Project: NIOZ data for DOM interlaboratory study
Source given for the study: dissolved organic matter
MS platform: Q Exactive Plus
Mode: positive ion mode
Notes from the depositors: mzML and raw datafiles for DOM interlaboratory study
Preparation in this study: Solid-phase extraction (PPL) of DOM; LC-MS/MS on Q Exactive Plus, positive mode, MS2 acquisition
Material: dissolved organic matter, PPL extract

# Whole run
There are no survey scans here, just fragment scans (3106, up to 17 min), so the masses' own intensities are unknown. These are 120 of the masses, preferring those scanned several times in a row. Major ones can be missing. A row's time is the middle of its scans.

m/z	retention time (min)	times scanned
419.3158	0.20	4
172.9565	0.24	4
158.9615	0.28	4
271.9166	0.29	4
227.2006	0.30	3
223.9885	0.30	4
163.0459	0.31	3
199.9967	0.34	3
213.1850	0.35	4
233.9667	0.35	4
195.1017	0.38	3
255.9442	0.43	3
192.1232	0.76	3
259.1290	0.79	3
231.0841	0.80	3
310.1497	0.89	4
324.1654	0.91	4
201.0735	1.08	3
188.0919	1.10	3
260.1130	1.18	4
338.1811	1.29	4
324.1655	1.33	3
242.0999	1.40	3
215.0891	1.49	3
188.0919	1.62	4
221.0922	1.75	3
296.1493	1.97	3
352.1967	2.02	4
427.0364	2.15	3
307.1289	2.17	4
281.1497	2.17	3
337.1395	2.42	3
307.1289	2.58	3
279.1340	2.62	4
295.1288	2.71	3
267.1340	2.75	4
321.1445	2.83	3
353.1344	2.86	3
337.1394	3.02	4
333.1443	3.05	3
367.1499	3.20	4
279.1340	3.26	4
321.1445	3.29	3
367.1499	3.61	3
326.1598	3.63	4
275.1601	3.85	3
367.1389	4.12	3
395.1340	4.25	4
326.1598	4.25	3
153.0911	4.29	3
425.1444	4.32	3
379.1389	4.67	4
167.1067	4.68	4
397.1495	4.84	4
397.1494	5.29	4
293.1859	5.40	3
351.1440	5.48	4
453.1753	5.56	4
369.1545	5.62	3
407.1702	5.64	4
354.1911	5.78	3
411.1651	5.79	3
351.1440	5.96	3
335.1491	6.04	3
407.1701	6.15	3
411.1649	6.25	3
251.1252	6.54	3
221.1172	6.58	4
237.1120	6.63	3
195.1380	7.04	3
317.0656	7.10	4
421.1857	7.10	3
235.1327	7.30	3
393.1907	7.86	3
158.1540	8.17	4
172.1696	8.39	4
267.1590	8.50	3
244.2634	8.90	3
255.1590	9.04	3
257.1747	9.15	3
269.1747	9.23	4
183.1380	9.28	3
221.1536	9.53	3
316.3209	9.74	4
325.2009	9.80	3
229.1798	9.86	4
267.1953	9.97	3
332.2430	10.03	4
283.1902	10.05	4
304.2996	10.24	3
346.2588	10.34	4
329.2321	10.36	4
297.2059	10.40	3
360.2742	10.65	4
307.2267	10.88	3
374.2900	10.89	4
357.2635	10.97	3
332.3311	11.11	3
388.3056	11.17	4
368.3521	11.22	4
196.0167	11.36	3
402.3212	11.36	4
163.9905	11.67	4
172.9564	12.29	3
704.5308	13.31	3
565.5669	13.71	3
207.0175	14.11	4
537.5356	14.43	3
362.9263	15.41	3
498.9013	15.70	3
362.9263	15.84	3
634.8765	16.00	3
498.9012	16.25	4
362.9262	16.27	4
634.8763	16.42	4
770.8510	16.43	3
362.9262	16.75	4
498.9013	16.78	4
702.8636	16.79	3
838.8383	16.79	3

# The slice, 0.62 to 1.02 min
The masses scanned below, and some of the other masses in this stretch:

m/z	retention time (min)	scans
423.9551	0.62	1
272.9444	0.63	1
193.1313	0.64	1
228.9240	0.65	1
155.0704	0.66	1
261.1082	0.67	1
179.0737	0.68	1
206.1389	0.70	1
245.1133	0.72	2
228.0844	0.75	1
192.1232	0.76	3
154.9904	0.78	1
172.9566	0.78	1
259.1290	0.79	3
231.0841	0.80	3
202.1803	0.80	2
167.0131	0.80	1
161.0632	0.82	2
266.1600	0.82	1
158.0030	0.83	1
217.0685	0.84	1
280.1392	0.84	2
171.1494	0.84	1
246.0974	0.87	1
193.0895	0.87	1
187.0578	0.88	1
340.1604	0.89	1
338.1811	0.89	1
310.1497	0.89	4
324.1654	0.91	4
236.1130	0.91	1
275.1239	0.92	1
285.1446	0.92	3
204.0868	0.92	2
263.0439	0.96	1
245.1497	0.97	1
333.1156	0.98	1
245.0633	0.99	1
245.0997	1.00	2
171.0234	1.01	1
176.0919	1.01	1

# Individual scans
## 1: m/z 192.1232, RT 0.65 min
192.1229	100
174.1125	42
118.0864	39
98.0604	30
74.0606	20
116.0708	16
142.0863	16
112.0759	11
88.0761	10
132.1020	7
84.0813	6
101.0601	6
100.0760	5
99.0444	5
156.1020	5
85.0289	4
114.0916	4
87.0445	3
Ion C8H18NO4+, likely [M+H]+ of C8H17NO4; structure open. Estimated probability 0.91.
Peak assignments: 74.0606 = C3H8NO+; 84.0813 = C5H10N+; 85.0289 = C4H5O2+; 87.0445 = C4H7O2+; 88.0761 = C4H10NO+; 98.0604 = C5H8NO+; 99.0444 = C5H7O2+; 100.0760 = C5H10NO+; 101.0601 = C5H9O2+; 112.0759 = C6H10NO+; 114.0916 = C6H12NO+; 116.0708 = C5H10NO2+; 118.0864 = C5H12NO2+; 132.1020 = C6H14NO2+; 142.0863 = C7H12NO2+; 156.1020 = C8H14NO2+; 174.1125 = C8H16NO3+; 192.1229 = C8H18NO4+ (precursor)

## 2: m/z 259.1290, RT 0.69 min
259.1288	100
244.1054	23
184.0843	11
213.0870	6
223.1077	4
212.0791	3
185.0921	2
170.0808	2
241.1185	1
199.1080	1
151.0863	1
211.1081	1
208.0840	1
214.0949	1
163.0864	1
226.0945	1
Ion C11H19N2O5+, likely [M+H]+ of C11H18N2O5; structure open. Estimated probability 1.00.
Candidates for C11H18N2O5 [M+H]+, with the chance of each: 29% aplysiapalythine C, CN=C1CC(O)(CO)CC(NCC(=O)O)=C1OC; 6% COC1=C(NC=C(O)CO)CC(O)(CO)CC1=N (in silico); 65% other
Peak assignments: 151.0863 = C8H11N2O+; 170.0808 = C8H12NO3+; 184.0843 = C8H12N2O3+•; 185.0921 = C8H13N2O3+; 199.1080 = C9H15N2O3+; 211.1081 = C10H15N2O3+; 212.0791 = C9H12N2O4+•; 213.0870 = C9H13N2O4+; 223.1077 = C11H15N2O3+; 241.1185 = C11H17N2O4+; 244.1054 = C10H16N2O5+•; 259.1288 = C11H19N2O5+ (precursor)

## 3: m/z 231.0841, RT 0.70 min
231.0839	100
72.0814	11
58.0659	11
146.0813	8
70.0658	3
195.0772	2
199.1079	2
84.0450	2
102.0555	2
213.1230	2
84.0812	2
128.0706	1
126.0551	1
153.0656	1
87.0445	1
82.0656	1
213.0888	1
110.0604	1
By mass alone: 128.0706 C6H10NO2+, 126.0551 C6H8NO2+, 110.0604 C6H8NO+, 102.0555 C4H8NO2+, 87.0445 C4H7O2+, 84.0812 C5H10N+, 84.0450 C4H6NO+, 82.0656 C5H8N+, 72.0814 C4H10N+, 70.0658 C4H8N+. No formula scored well. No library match.

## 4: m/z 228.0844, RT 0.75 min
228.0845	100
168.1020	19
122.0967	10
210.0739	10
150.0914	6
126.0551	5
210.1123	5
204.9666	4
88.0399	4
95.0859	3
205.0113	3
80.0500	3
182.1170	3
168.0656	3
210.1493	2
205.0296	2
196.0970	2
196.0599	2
Ion C8H15NNaO5+, likely [M+Na]+ of C8H15NO5; structure open.

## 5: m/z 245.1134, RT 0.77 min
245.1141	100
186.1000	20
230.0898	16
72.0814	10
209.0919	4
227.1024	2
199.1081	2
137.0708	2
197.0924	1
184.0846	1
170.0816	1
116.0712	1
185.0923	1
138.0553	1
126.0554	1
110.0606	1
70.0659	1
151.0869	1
Likely Palythine, COC1=C(NCC(=O)O)CC(O)(CO)CC1=N (C10H16N2O5, [M+H]+). Estimated probability 0.77. Likely class: Carboxylic acids and derivatives.
Candidates for C10H16N2O5 [M+H]+, with the chance of each: 77% Palythine, COC1=C(NCC(=O)O)CC(O)(CO)CC1=N; 23% other
Peak assignments: 72.0814 = C4H10N+; 116.0712 = C5H10NO2+; 137.0708 = C7H9N2O+; 138.0553 = C7H8NO2+; 170.0816 = C8H12NO3+ (piece *C1=C(OC)C(=N)CC(O)(CO)C1); 185.0923 = C8H13N2O3+ (piece *NC1=C(OC)C(=N)CC(O)(CO)C1); 197.0924 = C9H13N2O3+; 199.1081 = C9H15N2O3+; 209.0919 = C10H13N2O3+; 227.1024 = C10H15N2O4+; 230.0898 = C9H14N2O5+•; 245.1141 = C10H17N2O5+ (precursor)

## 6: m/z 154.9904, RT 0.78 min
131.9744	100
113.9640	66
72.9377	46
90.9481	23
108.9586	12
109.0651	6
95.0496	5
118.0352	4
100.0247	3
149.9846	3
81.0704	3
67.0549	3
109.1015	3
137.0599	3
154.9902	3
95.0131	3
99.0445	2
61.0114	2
Likely inorganic or metal-containing ion. Estimated probability 0.80.

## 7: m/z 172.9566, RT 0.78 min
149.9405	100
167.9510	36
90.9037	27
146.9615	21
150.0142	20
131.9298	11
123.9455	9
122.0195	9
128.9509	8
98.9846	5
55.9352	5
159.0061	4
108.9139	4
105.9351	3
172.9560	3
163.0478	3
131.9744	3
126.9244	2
Likely inorganic or metal-containing ion. Estimated probability 0.80.

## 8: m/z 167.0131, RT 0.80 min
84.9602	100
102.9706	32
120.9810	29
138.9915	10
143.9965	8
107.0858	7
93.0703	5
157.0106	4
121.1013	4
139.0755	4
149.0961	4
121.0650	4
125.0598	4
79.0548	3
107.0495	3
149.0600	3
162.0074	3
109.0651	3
Likely inorganic or metal-containing ion. Estimated probability 0.80.

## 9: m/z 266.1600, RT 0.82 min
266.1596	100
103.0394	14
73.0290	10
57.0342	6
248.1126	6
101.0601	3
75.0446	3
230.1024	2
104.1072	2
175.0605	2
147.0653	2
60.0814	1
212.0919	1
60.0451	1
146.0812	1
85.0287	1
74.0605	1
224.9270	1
Ion C11H24NO6+, likely [M]+ of C11H24NO6; structure open. Estimated probability 0.86.
Peak assignments: 57.0342 = C3H5O+; 60.0451 = C2H6NO+; 60.0814 = C3H10N+; 73.0290 = C3H5O2+; 74.0605 = C3H8NO+; 75.0446 = C3H7O2+; 85.0287 = C4H5O2+; 101.0601 = C5H9O2+; 103.0394 = C4H7O3+; 104.1072 = C5H14NO+; 146.0812 = C6H12NO3+; 147.0653 = C6H11O4+; 266.1596 = C11H24NO6+ (precursor)

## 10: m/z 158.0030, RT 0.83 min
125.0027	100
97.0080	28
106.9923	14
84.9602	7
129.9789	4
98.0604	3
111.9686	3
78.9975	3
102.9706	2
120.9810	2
Likely calcium adduct ion: CaC6H4N3+. Estimated probability 0.67.

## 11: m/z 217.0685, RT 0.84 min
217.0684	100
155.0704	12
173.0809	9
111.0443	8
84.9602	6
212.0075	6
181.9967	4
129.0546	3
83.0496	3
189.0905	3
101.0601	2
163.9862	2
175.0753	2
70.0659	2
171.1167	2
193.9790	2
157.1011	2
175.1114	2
By mass alone: 101.0601 C5H9O2+. No formula scored well. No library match.

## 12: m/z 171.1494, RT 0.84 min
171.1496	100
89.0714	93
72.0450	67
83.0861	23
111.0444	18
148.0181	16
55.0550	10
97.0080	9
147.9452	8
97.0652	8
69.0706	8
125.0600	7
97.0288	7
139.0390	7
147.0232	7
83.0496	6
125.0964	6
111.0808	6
Ion C9H19N2O+, likely [M+H]+ of C9H18N2O; structure open. Estimated probability 0.88.
Candidates for C9H18N2O [M+H]+, with the chance of each: 33% 3-Cyclohexyl-1,1-dimethylurea, CN(C)C(=O)NC1CCCCC1; 67% other
Peak assignments: 55.0550 = C4H7+; 69.0706 = C5H9+; 72.0450 = C3H6NO+; 83.0496 = C5H7O+; 83.0861 = C6H11+; 89.0714 = C3H9N2O+; 97.0652 = C6H9O+; 111.0808 = C7H11O+; 125.0964 = C8H13O+; 171.1496 = C9H19N2O+ (precursor)

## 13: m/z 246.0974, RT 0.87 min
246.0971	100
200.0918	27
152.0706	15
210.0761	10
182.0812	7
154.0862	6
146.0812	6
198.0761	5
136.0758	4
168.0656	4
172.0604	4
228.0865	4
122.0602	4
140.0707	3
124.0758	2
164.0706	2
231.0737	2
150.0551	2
Tentatively Mycosporine glycine, COC1=C(NCC(=O)O)CC(O)(CO)CC1=O (C10H15NO6, [M+H]+). Estimated probability 0.53. Likely class: Carboxylic acids and derivatives.
Candidates for C10H15NO6 [M+H]+, with the chance of each: 53% Mycosporine glycine, COC1=C(NCC(=O)O)CC(O)(CO)CC1=O; 47% other
Peak assignments: 122.0602 = C7H8NO+; 124.0758 = C7H10NO+; 136.0758 = C8H10NO+; 140.0707 = C7H10NO2+; 146.0812 = C6H12NO3+; 150.0551 = C8H8NO2+; 152.0706 = C8H10NO2+; 154.0862 = C8H12NO2+; 164.0706 = C9H10NO2+; 168.0656 = C8H10NO3+; 172.0604 = C7H10NO4+; 182.0812 = C9H12NO3+; 198.0761 = C9H12NO4+; 200.0918 = C9H14NO4+; 210.0761 = C10H12NO4+; 228.0865 = C10H14NO5+; 246.0971 = C10H16NO6+ (precursor)

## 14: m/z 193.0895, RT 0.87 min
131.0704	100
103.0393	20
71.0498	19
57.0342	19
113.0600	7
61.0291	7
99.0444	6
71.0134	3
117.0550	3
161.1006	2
Ion C8H17O3S+, likely [M]+ of C8H17O3S; structure open. Estimated probability 0.87.
Candidates for C8H17O3S [M]+, with the chance of each: 19% COC(=O)CC(O)CC[S+](C)C (in silico); 81% other
Peak assignments: 57.0342 = C3H5O+; 61.0291 = C2H5O2+; 71.0498 = C4H7O+; 99.0444 = C5H7O2+; 103.0393 = C4H7O3+; 113.0600 = C6H9O2+; 131.0704 = C6H11O3+

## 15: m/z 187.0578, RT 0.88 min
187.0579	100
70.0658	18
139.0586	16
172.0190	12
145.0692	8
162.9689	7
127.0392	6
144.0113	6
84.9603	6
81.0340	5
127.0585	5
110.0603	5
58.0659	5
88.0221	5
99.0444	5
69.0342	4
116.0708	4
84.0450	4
By mass alone: 110.0603 C6H8NO+, 84.0450 C4H6NO+. No formula scored well. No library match.

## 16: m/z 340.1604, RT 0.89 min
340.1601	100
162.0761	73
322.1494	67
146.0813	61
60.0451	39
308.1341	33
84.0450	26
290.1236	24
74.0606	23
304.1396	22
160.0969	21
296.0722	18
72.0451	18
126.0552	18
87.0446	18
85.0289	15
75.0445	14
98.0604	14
Ion C13H26NO9+, likely [M+H]+ of C13H25NO9; structure open. Estimated probability 0.93.
Candidates for C13H25NO9 [M+H]+, with the chance of each: 20% Camiglibose, COC1OC(CN2CC(O)C(O)C(O)C2CO)C(O)C(O)C1O; 3% OCC1NC(CC2OC(CO)C(O)C(O)C2O)C(O)C(O)C1O; 77% other
Peak assignments: 60.0451 = C2H6NO+; 72.0451 = C3H6NO+; 74.0606 = C3H8NO+; 75.0445 = C3H7O2+; 84.0450 = C4H6NO+; 85.0289 = C4H5O2+; 87.0446 = C4H7O2+; 98.0604 = C5H8NO+; 126.0552 = C6H8NO2+; 146.0813 = C6H12NO3+; 160.0969 = C7H14NO3+; 162.0761 = C6H12NO4+; 290.1236 = C12H20NO7+; 304.1396 = C13H22NO7+; 308.1341 = C12H22NO8+; 340.1601 = C13H26NO9+ (precursor)

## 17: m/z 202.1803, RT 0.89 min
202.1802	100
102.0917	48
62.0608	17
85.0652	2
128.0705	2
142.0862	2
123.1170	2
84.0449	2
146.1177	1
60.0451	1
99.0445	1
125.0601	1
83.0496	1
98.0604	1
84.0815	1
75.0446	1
Likely 4-Hydroxy-1-(2-hydroxyethyl)-2,2,6,6-tetramethylpiperidine, CC1(C)CC(O)CC(C)(C)N1CCO (C11H23NO2, [M+H]+). Estimated probability 0.76. Likely class: Piperidines.
Candidates for C11H23NO2 [M+H]+, with the chance of each: 76% 4-Hydroxy-1-(2-hydroxyethyl)-2,2,6,6-tetramethylpiperidine, CC1(C)CC(O)CC(C)(C)N1CCO; 4% 1-(2-hydroxyethyl)-2,2,5,6-tetramethylpiperidin-4-ol, CC1C(O)CC(C)(C)N(CCO)C1C; 4% 1-(2-hydroxyethyl)-2,2,5,5-tetramethylpiperidin-4-ol, CC1(C)CN(CCO)C(C)(C)CC1O; 16% other
Peak assignments: 62.0608 = C2H8NO+; 85.0652 = C5H9O+; 102.0917 = C5H12NO+; 123.1170 = C9H15+; 202.1802 = C11H24NO2+ (precursor)

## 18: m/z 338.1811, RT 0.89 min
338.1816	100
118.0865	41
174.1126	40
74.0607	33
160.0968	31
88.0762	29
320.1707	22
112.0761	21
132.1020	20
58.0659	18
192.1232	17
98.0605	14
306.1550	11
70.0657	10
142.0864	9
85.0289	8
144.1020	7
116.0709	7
Ion formula C14H28NO8+; adduct and structure open. Estimated probability 0.98.
Peak assignments: 58.0659 = C3H8N+; 70.0657 = C4H8N+; 74.0607 = C3H8NO+; 85.0289 = C4H5O2+; 88.0762 = C4H10NO+; 98.0605 = C5H8NO+; 112.0761 = C6H10NO+; 116.0709 = C5H10NO2+; 118.0865 = C5H12NO2+; 132.1020 = C6H14NO2+; 142.0864 = C7H12NO2+; 144.1020 = C7H14NO2+; 160.0968 = C7H14NO3+; 174.1126 = C8H16NO3+; 192.1232 = C8H18NO4+; 306.1550 = C13H24NO7+; 320.1707 = C14H26NO7+; 338.1816 = C14H28NO8+ (precursor)

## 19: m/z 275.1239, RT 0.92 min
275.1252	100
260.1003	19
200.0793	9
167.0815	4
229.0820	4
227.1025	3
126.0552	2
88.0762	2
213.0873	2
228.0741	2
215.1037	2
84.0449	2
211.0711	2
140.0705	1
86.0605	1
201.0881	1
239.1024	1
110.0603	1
Ion C11H19N2O6+, likely [M+H]+ of C11H18N2O6; structure open. Estimated probability 0.94. Likely class: Carboxylic acids and derivatives.
Candidates for C11H18N2O6 [M+H]+, with the chance of each: 7% Palythine-serine, COC1=C(NC(CO)C(=O)O)CC(O)(CO)CC1=N; 3% COC1=C(NCO)CC(O)(CO)CC1=NCC(=O)O (in silico); 90% other
Peak assignments: 84.0449 = C4H6NO+; 86.0605 = C4H8NO+; 88.0762 = C4H10NO+; 110.0603 = C6H8NO+; 126.0552 = C6H8NO2+; 140.0705 = C7H10NO2+; 167.0815 = C8H11N2O2+; 200.0793 = C8H12N2O4+•; 201.0881 = C8H13N2O4+; 211.0711 = C9H11N2O4+; 213.0873 = C9H13N2O4+; 215.1037 = C9H15N2O4+; 227.1025 = C10H15N2O4+; 229.0820 = C9H13N2O5+; 239.1024 = C11H15N2O4+; 260.1003 = C10H16N2O6+•; 275.1252 = C11H19N2O6+ (precursor)

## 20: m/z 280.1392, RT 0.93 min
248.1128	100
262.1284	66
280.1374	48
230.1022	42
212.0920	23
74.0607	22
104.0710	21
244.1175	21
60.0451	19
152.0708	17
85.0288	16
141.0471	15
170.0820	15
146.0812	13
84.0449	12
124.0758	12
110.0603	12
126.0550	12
Ion C11H22NO7+, likely [M+H]+ of C11H21NO7; structure open. Estimated probability 0.94.
Peak assignments: 60.0451 = C2H6NO+; 74.0607 = C3H8NO+; 84.0449 = C4H6NO+; 85.0288 = C4H5O2+; 104.0710 = C4H10NO2+; 110.0603 = C6H8NO+; 124.0758 = C7H10NO+; 126.0550 = C6H8NO2+; 146.0812 = C6H12NO3+; 152.0708 = C8H10NO2+; 170.0820 = C8H12NO3+; 212.0920 = C10H14NO4+; 230.1022 = C10H16NO5+; 248.1128 = C10H18NO6+; 262.1284 = C11H20NO6+; 280.1374 = C11H22NO7+ (precursor)

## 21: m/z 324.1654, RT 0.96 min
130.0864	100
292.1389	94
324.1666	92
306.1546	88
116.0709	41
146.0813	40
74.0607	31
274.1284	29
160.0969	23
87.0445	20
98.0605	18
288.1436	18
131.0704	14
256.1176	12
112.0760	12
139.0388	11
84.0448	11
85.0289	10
Ion C13H26NO8+, likely [M+H]+ of C13H25NO8; structure open. Estimated probability 0.90.
Peak assignments: 74.0607 = C3H8NO+; 84.0448 = C4H6NO+; 85.0289 = C4H5O2+; 87.0445 = C4H7O2+; 98.0605 = C5H8NO+; 112.0760 = C6H10NO+; 116.0709 = C5H10NO2+; 130.0864 = C6H12NO2+; 131.0704 = C6H11O3+; 139.0388 = C7H7O3+; 146.0813 = C6H12NO3+; 160.0969 = C7H14NO3+; 274.1284 = C12H20NO6+; 324.1666 = C13H26NO8+ (precursor)

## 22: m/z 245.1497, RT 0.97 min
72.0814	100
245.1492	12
Ion formula C11H21N2O4+; adduct and structure open. Estimated probability 0.98.
Peak assignments: 72.0814 = C4H10N+; 245.1492 = C11H21N2O4+ (precursor)

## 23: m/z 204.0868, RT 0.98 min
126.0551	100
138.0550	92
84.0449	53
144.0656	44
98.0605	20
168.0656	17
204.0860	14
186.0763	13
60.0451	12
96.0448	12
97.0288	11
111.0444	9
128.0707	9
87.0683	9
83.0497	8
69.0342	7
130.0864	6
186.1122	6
Ion formula C8H14NO5+; adduct and structure open. Estimated probability 1.00.
Peak assignments: 60.0451 = C2H6NO+; 69.0342 = C4H5O+; 83.0497 = C5H7O+; 84.0449 = C4H6NO+; 96.0448 = C5H6NO+; 97.0288 = C5H5O2+; 98.0605 = C5H8NO+; 111.0444 = C6H7O2+; 126.0551 = C6H8NO2+; 128.0707 = C6H10NO2+; 130.0864 = C6H12NO2+; 138.0550 = C7H8NO2+; 144.0656 = C6H10NO3+; 168.0656 = C8H10NO3+; 186.0763 = C8H12NO4+; 204.0860 = C8H14NO5+ (precursor)

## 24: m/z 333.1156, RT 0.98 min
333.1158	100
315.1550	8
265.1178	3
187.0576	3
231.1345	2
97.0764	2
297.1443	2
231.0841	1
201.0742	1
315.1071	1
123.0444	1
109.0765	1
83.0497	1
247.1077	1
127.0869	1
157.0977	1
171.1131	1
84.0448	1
Ion formula probably C12H22NaO9+.

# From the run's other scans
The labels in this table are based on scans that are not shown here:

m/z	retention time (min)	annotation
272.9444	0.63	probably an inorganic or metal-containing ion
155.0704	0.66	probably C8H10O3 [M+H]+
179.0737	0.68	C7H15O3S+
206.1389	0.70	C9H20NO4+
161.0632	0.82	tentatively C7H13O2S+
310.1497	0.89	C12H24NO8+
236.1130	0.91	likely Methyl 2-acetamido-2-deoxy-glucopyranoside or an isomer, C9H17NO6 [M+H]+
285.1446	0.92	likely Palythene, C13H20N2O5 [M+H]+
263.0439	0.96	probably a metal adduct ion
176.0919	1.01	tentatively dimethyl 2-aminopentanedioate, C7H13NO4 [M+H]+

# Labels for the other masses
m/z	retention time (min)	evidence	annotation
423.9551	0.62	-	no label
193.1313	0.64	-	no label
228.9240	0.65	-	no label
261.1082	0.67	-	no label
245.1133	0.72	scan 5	likely Palythine, C10H16N2O5 [M+H]+
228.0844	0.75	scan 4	probably C8H15NO5 [M+Na]+
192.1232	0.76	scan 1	probably C8H17NO4 [M+H]+
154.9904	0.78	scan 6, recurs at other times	probably an inorganic or metal-containing ion (perhaps background, or a peak's tail)
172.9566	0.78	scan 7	probably an inorganic or metal-containing ion
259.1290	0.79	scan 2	probably C11H18N2O5 [M+H]+
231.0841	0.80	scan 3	no label
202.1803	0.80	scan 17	likely 4-Hydroxy-1-(2-hydroxyethyl)-2,2,6,6-tetramethylpiperidine, C11H23NO2 [M+H]+, usually a lab contaminant
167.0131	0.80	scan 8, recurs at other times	probably an inorganic or metal-containing ion (perhaps background, or a peak's tail)
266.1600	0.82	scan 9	probably C11H24NO6 [M]+
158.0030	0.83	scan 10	probably a calcium adduct ion
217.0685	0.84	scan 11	no label
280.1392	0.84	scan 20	probably C11H21NO7 [M+H]+
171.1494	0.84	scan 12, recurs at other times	probably C9H18N2O [M+H]+ (perhaps background, or a peak's tail)
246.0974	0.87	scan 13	tentatively Mycosporine glycine, C10H15NO6 [M+H]+
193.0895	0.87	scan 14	probably C8H17O3S [M]+
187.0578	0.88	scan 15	no label
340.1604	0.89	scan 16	probably C13H25NO9 [M+H]+
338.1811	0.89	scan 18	C14H28NO8+
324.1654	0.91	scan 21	probably C13H25NO8 [M+H]+
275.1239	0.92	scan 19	probably C11H18N2O6 [M+H]+
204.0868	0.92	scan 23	C8H14NO5+
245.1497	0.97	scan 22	C11H21N2O4+
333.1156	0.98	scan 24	tentatively C12H22NaO9+
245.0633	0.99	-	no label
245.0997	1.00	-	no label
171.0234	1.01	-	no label